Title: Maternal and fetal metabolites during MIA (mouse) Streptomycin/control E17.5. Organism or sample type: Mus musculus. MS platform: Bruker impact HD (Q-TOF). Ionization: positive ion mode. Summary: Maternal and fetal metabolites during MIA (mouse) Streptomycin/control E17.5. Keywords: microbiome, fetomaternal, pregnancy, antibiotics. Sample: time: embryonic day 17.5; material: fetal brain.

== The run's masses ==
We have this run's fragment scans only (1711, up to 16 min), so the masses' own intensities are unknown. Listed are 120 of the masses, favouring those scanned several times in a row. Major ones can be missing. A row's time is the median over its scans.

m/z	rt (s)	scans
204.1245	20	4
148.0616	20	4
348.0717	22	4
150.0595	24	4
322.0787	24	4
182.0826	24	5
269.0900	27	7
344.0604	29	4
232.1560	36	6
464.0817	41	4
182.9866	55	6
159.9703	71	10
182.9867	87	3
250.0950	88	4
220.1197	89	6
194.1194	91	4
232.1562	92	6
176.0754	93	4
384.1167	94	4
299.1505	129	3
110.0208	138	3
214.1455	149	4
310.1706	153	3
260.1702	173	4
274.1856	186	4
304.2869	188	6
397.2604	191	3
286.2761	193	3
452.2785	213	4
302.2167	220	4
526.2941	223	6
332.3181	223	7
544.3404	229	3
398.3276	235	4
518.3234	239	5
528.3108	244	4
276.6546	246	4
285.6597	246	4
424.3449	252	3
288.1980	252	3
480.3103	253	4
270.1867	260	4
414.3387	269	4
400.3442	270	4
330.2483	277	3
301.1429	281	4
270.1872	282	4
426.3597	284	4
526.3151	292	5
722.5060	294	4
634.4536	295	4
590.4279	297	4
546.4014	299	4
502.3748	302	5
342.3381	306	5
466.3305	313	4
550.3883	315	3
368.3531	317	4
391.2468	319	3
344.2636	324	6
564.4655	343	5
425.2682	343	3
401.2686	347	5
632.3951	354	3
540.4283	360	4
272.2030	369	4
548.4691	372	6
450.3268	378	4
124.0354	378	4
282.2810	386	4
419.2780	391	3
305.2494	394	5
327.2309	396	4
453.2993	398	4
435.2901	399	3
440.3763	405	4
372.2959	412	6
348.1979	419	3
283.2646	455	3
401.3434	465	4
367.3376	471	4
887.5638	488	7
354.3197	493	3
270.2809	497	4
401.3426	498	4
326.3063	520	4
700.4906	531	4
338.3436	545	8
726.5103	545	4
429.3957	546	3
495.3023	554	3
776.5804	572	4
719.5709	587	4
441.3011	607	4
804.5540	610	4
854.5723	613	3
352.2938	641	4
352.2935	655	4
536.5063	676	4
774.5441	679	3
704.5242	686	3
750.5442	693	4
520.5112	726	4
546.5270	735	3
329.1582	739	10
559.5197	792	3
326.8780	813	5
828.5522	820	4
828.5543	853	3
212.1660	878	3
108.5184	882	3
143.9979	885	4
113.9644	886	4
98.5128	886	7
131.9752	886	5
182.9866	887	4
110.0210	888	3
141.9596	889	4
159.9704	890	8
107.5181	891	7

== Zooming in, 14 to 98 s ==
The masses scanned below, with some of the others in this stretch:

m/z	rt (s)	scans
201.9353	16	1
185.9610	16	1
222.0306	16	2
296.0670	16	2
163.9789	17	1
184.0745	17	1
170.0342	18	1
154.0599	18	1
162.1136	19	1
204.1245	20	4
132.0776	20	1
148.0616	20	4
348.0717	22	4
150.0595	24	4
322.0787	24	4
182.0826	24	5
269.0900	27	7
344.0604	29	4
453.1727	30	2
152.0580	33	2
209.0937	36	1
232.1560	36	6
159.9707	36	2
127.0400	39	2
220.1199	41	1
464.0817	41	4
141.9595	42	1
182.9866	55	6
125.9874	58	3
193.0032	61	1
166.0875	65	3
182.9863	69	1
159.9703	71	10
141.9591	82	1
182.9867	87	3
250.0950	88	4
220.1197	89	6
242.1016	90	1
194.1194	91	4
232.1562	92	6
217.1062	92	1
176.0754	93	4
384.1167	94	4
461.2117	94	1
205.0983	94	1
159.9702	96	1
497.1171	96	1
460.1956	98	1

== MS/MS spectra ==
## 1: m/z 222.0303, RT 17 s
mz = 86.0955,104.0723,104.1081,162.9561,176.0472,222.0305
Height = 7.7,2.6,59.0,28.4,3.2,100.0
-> Losses from the precursor: C3H9N to 162.9561. Likely Phosphocholine, C[N+](C)(C)CCOP(=O)([O-])O (C5H14NO4P, [M+K]+). Confidence 0.78. Class: Organic phosphoric acids and derivatives.
Candidates for C5H14NO4P [M+K]+, with the chance of each:
Phosphocholine, C[N+](C)(C)CCOP(=O)([O-])O: 78%
none of these: 22%

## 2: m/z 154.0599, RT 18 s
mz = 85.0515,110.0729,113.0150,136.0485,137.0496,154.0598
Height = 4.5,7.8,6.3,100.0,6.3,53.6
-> Losses from the precursor: H2O to 136.0485. Likely Creatine, CN(CC(=O)O)C(=N)N (C4H9N3O2, [M+Na]+). This ion alone may not settle the call. Confidence 0.84.

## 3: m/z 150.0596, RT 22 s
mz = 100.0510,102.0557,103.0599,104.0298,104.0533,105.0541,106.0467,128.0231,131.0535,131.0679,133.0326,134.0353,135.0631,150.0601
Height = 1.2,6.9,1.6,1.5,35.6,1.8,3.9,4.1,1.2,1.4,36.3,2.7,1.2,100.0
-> Losses from the precursor: NH3 to 133.0326, CH2O2 to 104.0533, CH4S to 102.0557. Likely Methionine, CSCCC(N)C(=O)O (C5H11NO2S, [M+H]+). A better scan would help confirm this. Confidence 0.79.
Candidates for C5H11NO2S [M+H]+, with the chance of each:
Methionine, CSCCC(N)C(=O)O: 79%
none of these: 21%

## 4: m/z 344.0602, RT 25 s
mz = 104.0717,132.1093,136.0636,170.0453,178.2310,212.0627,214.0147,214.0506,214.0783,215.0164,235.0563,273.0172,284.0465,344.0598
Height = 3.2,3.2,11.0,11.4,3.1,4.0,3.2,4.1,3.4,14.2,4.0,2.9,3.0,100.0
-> Losses from the precursor: C5H7NO3 to 215.0164. The ion is C11H15NNaO10+. This ion alone may not settle the call.

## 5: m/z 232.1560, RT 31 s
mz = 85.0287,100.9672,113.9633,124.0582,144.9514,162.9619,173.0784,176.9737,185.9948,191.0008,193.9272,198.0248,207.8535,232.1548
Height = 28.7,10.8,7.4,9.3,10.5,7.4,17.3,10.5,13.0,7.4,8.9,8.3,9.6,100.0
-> Tentative composition C11H22NO4+. A better scan would help confirm this.

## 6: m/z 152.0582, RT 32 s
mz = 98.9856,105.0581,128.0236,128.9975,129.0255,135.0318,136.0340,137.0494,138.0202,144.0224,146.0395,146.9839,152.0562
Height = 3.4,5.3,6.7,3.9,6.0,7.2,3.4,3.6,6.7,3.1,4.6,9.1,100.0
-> Losses from the precursor: NH3 to 135.0318. Tentative composition C5H6N5O+. A better scan would help confirm this.

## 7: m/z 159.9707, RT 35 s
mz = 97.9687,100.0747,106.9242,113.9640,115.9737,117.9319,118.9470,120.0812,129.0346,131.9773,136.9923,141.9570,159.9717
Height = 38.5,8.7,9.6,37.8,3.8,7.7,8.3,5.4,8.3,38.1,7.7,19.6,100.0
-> Likely inorganic or metal-containing ion. Confidence 0.80.

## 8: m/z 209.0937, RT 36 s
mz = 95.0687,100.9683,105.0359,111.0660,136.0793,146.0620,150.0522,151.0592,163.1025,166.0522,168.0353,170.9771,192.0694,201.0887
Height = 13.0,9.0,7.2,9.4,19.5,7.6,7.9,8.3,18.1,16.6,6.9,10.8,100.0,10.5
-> Likely formula C10H12N2O3 ([M+H]+, ion C10H13N2O3+).

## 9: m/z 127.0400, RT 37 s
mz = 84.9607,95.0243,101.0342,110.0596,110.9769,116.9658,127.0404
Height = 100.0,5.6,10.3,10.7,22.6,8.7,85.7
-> Tentative composition C6H7O3+. A better scan would help confirm this. Much of the strong signal is not assigned to this ion.

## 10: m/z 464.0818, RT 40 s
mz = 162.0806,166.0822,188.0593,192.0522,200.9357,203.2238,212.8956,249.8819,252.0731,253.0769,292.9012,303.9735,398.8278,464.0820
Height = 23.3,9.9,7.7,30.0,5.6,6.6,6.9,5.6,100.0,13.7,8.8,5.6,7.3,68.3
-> Tentatively N(6)-(1,2-dicarboxyethyl)-AMP, O=C(O)CC(Nc1ncnc2c1ncn2C1OC(COP(=O)(O)O)C(O)C1O)C(=O)O (C14H18N5O11P, [M+H]+). Confidence 0.60. Class: Purine nucleotides.
Candidates for C14H18N5O11P [M+H]+, with the chance of each:
N(6)-(1,2-dicarboxyethyl)-AMP, O=C(O)CC(Nc1ncnc2c1ncn2C1OC(COP(=O)(O)O)C(O)C1O)C(=O)O: 60%
none of these: 40%

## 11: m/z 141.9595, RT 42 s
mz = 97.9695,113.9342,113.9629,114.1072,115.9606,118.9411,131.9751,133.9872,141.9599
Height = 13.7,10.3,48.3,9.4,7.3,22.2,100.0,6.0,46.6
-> Likely inorganic or metal-containing ion. Confidence 0.80.

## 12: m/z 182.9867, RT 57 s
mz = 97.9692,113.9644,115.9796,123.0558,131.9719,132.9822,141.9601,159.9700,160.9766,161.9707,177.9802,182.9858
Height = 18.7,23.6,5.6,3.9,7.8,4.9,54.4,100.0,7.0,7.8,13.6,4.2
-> Likely inorganic or metal-containing ion. Confidence 0.80.

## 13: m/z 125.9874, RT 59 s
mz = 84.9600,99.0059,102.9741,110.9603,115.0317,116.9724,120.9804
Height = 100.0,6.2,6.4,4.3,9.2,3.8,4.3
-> Likely inorganic or metal-containing ion. Confidence 0.80.

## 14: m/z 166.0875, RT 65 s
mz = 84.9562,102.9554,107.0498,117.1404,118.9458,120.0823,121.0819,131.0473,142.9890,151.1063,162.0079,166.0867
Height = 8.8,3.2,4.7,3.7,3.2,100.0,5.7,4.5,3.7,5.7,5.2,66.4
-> Losses from the precursor: CH2O2 to 120.0823. The ion is C9H12NO2+. A better scan would help confirm this. Confidence 0.92.
Candidates, with the chance of each:
Cinnamic acid, O=C(O)C=Cc1ccccc1 as [M+NH4]+: 24%
Phenylalanine, NC(Cc1ccccc1)C(=O)O as [M+H]+: 9%
none of these: 67%

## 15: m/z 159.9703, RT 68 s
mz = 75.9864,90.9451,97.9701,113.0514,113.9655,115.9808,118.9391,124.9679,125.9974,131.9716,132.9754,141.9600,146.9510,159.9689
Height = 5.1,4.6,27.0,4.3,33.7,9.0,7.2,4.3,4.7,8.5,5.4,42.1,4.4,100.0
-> Likely inorganic or metal-containing ion. Confidence 0.80.

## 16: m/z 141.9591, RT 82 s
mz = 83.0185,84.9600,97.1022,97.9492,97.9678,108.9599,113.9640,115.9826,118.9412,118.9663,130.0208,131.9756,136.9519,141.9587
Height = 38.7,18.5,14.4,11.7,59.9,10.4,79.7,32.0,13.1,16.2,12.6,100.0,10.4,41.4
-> Likely inorganic or metal-containing ion. Confidence 0.80.

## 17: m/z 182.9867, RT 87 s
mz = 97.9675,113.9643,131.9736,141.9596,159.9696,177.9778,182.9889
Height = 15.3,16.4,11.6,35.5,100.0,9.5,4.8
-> Likely inorganic or metal-containing ion. Confidence 0.80.

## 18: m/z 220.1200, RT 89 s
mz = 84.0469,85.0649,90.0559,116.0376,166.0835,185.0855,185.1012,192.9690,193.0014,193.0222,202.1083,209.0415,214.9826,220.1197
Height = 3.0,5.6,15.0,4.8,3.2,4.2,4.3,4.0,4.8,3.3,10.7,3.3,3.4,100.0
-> Tentative composition C9H18NO5+.

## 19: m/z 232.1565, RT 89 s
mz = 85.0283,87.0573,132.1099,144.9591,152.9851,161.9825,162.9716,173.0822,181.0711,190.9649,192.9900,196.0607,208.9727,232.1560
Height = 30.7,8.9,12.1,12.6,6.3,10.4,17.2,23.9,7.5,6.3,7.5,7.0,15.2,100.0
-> Losses from the precursor: C3H9N to 173.0822. The ion is C11H22NO4+. A better scan would help confirm this.

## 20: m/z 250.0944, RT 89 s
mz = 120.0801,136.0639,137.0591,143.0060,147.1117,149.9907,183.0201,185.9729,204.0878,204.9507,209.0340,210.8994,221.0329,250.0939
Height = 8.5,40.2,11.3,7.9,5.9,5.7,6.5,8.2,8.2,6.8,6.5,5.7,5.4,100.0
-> Likely formula C10H11N5O3 ([M+H]+, ion C10H12N5O3+). A better scan would help confirm this. Confidence 0.77.
Candidates for C10H11N5O3 [M+H]+, with the chance of each:
Nc1ncnc2c1ncn2C1OC(CO)C=C1O: 9%
Nc1ncnc2c1ncn2C1C=C(O)C(CO)O1 (in silico): 5%
Nc1ncnc2c1ncn2C1OC(CO)C2OC21: 3%
none of these: 83%

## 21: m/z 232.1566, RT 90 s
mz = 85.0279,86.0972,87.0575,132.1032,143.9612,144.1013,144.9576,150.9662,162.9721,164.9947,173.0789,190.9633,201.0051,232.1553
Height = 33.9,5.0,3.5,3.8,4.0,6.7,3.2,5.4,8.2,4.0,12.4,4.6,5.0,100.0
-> Losses from the precursor: C6H10O4 to 86.0972. Tentative composition C11H22NO4+.

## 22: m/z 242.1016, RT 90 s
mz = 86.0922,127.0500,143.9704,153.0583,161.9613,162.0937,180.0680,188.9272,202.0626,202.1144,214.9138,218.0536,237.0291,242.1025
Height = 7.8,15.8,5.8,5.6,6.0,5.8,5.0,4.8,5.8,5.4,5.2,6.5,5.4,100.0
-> The ion is C9H17NNaO5+. This ion alone may not settle the call.

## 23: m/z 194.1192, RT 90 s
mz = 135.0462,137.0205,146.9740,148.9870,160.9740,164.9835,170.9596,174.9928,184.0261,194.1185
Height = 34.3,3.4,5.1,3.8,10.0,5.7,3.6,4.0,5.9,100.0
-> Losses from the precursor: C3H9N to 135.0462. The ion is C11H16NO2+. A better scan would help confirm this.

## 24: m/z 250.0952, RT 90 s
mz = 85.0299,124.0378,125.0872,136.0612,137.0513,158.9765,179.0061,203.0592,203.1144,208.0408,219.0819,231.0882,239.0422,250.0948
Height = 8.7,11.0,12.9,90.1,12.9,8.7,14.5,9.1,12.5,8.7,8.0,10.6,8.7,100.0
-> Tentative composition C10H12N5O3+. Confidence 0.60.
Candidates for C10H13N5O4 [M+H-H2O]+, with the chance of each:
Adenosine, Nc1ncnc2c1ncn2C1OC(CO)C(O)C1O: 19%
none of these: 81%

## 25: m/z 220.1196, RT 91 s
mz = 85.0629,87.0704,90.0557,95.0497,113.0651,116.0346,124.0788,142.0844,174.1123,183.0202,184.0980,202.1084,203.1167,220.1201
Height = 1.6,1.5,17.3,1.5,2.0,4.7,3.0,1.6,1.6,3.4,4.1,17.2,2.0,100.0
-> Losses from the precursor: H2O to 202.1084, 2 H2O to 184.0980. Likely pantothenic acid, CC(C)(CO)C(O)C(=O)NCCC(=O)O (C9H17NO5, [M+H]+). A better scan would help confirm this. Confidence 0.85.
Candidates for C9H17NO5 [M+H]+, with the chance of each:
pantothenic acid, CC(C)(CO)C(O)C(=O)NCCC(=O)O: 85%
none of these: 15%

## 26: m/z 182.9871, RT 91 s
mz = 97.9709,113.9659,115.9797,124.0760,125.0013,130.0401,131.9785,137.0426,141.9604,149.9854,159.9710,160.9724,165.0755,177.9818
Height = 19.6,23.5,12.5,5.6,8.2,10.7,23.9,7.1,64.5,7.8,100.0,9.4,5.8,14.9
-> Likely inorganic or metal-containing ion. Confidence 0.80.

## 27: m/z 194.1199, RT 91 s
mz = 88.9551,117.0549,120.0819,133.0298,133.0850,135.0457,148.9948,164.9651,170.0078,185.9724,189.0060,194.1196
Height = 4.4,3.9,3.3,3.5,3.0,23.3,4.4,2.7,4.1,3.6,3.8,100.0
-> Losses from the precursor: C3H9N to 135.0457. By mass alone: 120.0819 C8H10N+. Formula: undetermined. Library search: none.

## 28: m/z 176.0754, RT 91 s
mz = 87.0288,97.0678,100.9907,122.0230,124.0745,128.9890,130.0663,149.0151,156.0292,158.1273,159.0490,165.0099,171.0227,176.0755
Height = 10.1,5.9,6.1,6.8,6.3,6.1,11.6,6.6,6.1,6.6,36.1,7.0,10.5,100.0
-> Losses from the precursor: NH3 to 159.0490. The ion is C7H14NO2S+. A better scan would help confirm this.

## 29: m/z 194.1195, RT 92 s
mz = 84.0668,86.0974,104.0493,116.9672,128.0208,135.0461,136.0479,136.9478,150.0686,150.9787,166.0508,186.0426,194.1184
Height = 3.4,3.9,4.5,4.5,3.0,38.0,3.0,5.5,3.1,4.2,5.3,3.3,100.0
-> Losses from the precursor: C3H9N to 135.0461. Tentative composition C11H16NO2+. A better scan would help confirm this. Confidence 0.86.
Candidates for C11H16NO2 [M]+, with the chance of each:
(4-carboxyphenyl)methyl-trimethylazanium, C[N+](C)(C)Cc1ccc(C(=O)O)cc1: 12%
C[N+](C)(C)CC(=O)c1ccc(O)cc1 (in silico): 6%
none of these: 82%

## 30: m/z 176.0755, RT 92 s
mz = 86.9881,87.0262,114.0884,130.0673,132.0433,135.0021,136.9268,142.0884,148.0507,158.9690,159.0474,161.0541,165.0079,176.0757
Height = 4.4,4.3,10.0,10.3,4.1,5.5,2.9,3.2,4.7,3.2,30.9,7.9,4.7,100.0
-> Losses from the precursor: H2S to 142.0884. The ion is C7H14NO2S+. A better scan would help confirm this.

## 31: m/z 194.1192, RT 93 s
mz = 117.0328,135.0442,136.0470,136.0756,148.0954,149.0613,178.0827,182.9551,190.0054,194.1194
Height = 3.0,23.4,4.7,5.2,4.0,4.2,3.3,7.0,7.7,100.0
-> Losses from the precursor: C2H7N to 149.0613. Tentative composition C11H16NO2+. A better scan would help confirm this. Confidence 0.88.
Candidates for C11H16NO2 [M]+, with the chance of each:
(4-carboxyphenyl)methyl-trimethylazanium, C[N+](C)(C)Cc1ccc(C(=O)O)cc1: 12%
C[N+](C)(C)CC(=O)c1ccc(O)cc1 (in silico): 6%
none of these: 82%

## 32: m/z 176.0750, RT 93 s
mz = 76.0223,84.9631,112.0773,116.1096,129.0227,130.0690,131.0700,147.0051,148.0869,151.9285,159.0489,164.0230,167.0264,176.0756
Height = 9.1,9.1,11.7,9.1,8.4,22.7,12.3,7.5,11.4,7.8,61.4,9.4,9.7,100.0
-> Losses from the precursor: NH3 to 159.0489, CH2O2 to 130.0690. The ion is C7H14NO2S+. A better scan would help confirm this.

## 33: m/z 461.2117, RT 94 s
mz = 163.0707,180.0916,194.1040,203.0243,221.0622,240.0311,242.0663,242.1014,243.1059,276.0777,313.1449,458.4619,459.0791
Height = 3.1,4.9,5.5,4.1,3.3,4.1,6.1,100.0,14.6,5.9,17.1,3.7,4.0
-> Tentative composition C18H34N2NaO10+. This ion alone may not settle the call. Confidence 0.61.

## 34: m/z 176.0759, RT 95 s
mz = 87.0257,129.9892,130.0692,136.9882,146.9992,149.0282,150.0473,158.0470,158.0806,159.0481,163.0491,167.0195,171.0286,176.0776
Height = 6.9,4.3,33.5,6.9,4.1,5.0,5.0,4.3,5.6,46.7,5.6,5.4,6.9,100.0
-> Ranked ion formulas (unconfirmed): C7H14NO2S+, score 0.53. Top candidate: [M+H]+ of C7H13NO2S. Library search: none.

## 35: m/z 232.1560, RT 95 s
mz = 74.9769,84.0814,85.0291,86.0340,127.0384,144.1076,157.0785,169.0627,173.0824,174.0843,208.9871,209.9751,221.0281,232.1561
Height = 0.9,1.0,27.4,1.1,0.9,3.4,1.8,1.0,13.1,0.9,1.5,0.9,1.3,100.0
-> Losses from the precursor: C3H9N to 173.0824. The ion is C11H22NO4+. A better scan would help confirm this. Confidence 0.98.

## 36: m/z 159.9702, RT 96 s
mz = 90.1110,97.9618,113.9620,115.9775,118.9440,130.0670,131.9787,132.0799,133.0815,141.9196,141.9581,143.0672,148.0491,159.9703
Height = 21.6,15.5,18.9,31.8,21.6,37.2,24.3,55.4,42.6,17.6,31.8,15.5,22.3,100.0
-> Likely inorganic or metal-containing ion. A better scan would help confirm this. Confidence 0.68.

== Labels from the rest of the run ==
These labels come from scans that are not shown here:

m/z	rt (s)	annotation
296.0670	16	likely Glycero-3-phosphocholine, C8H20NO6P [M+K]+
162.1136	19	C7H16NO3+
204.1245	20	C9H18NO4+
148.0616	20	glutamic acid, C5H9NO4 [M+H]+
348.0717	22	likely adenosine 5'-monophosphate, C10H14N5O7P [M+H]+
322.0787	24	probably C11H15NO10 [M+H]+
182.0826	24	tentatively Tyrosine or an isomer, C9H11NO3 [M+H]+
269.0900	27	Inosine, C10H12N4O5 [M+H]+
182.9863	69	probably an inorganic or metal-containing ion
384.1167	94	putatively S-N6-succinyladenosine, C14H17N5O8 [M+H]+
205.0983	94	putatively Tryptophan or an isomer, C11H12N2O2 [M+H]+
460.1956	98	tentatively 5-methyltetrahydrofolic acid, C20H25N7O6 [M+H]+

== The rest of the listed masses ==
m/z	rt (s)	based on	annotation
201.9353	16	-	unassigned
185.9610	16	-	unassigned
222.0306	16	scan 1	likely Phosphocholine, C5H14NO4P [M+K]+
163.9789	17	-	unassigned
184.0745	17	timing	probably [M+H]+ of the molecule that gives 222.0306 (likely Phosphocholine)
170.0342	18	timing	probably [M+K]+ of the molecule that gives 154.0599 (likely Creatine)
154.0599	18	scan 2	likely Creatine, C4H9N3O2 [M+Na]+
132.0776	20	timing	probably [M+H]+ of the molecule that gives 154.0599 (likely Creatine)
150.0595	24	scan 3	likely Methionine, C5H11NO2S [M+H]+
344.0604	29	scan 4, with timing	probably [M+Na]+ of the molecule that gives 322.0787 (C11H15NO10)
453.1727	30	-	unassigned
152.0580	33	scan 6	tentatively C5H6N5O+
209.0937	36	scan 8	probably C10H12N2O3 [M+H]+
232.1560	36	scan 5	tentatively C11H22NO4+
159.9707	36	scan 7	probably an inorganic or metal-containing ion
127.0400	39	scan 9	tentatively C6H7O3+ (the spectrum may be mixed)
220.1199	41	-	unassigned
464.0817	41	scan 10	tentatively N(6)-(1,2-dicarboxyethyl)-AMP, C14H18N5O11P [M+H]+
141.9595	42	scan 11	probably an inorganic or metal-containing ion
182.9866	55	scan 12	probably an inorganic or metal-containing ion
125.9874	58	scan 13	probably an inorganic or metal-containing ion
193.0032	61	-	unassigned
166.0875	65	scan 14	probably C9H12NO2+
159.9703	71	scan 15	probably an inorganic or metal-containing ion
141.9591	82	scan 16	probably an inorganic or metal-containing ion
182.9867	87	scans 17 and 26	probably an inorganic or metal-containing ion
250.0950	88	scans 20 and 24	probably C10H11N5O3 [M+H]+
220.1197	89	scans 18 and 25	likely pantothenic acid, C9H17NO5 [M+H]+
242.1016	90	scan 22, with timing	probably [M+Na]+ of the molecule that gives 220.1197 (likely pantothenic acid)
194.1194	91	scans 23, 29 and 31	probably C11H16NO2+
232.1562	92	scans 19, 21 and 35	probably C11H22NO4+
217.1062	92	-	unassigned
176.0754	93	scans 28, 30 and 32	probably C7H14NO2S+
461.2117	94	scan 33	tentatively C18H34N2NaO10+
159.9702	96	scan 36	probably an inorganic or metal-containing ion
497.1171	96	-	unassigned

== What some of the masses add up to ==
- At 16 s, 2 masses probably come from one molecule, likely Phosphocholine (C5H14NO4P): 222.0306 [M+K]+ and 184.0745 [M+H]+.
- At 18 s, 3 masses probably come from one molecule, likely Creatine (C4H9N3O2): 154.0599 [M+Na]+, 132.0776 [M+H]+ and 170.0342 [M+K]+.
- At 24 s, 2 masses probably come from one molecule, C11H15NO10: 322.0787 [M+H]+ and 344.0604 [M+Na]+.
- At 89 s, 2 masses probably come from one molecule, likely pantothenic acid (C9H17NO5): 220.1197 [M+H]+ and 242.1016 [M+Na]+.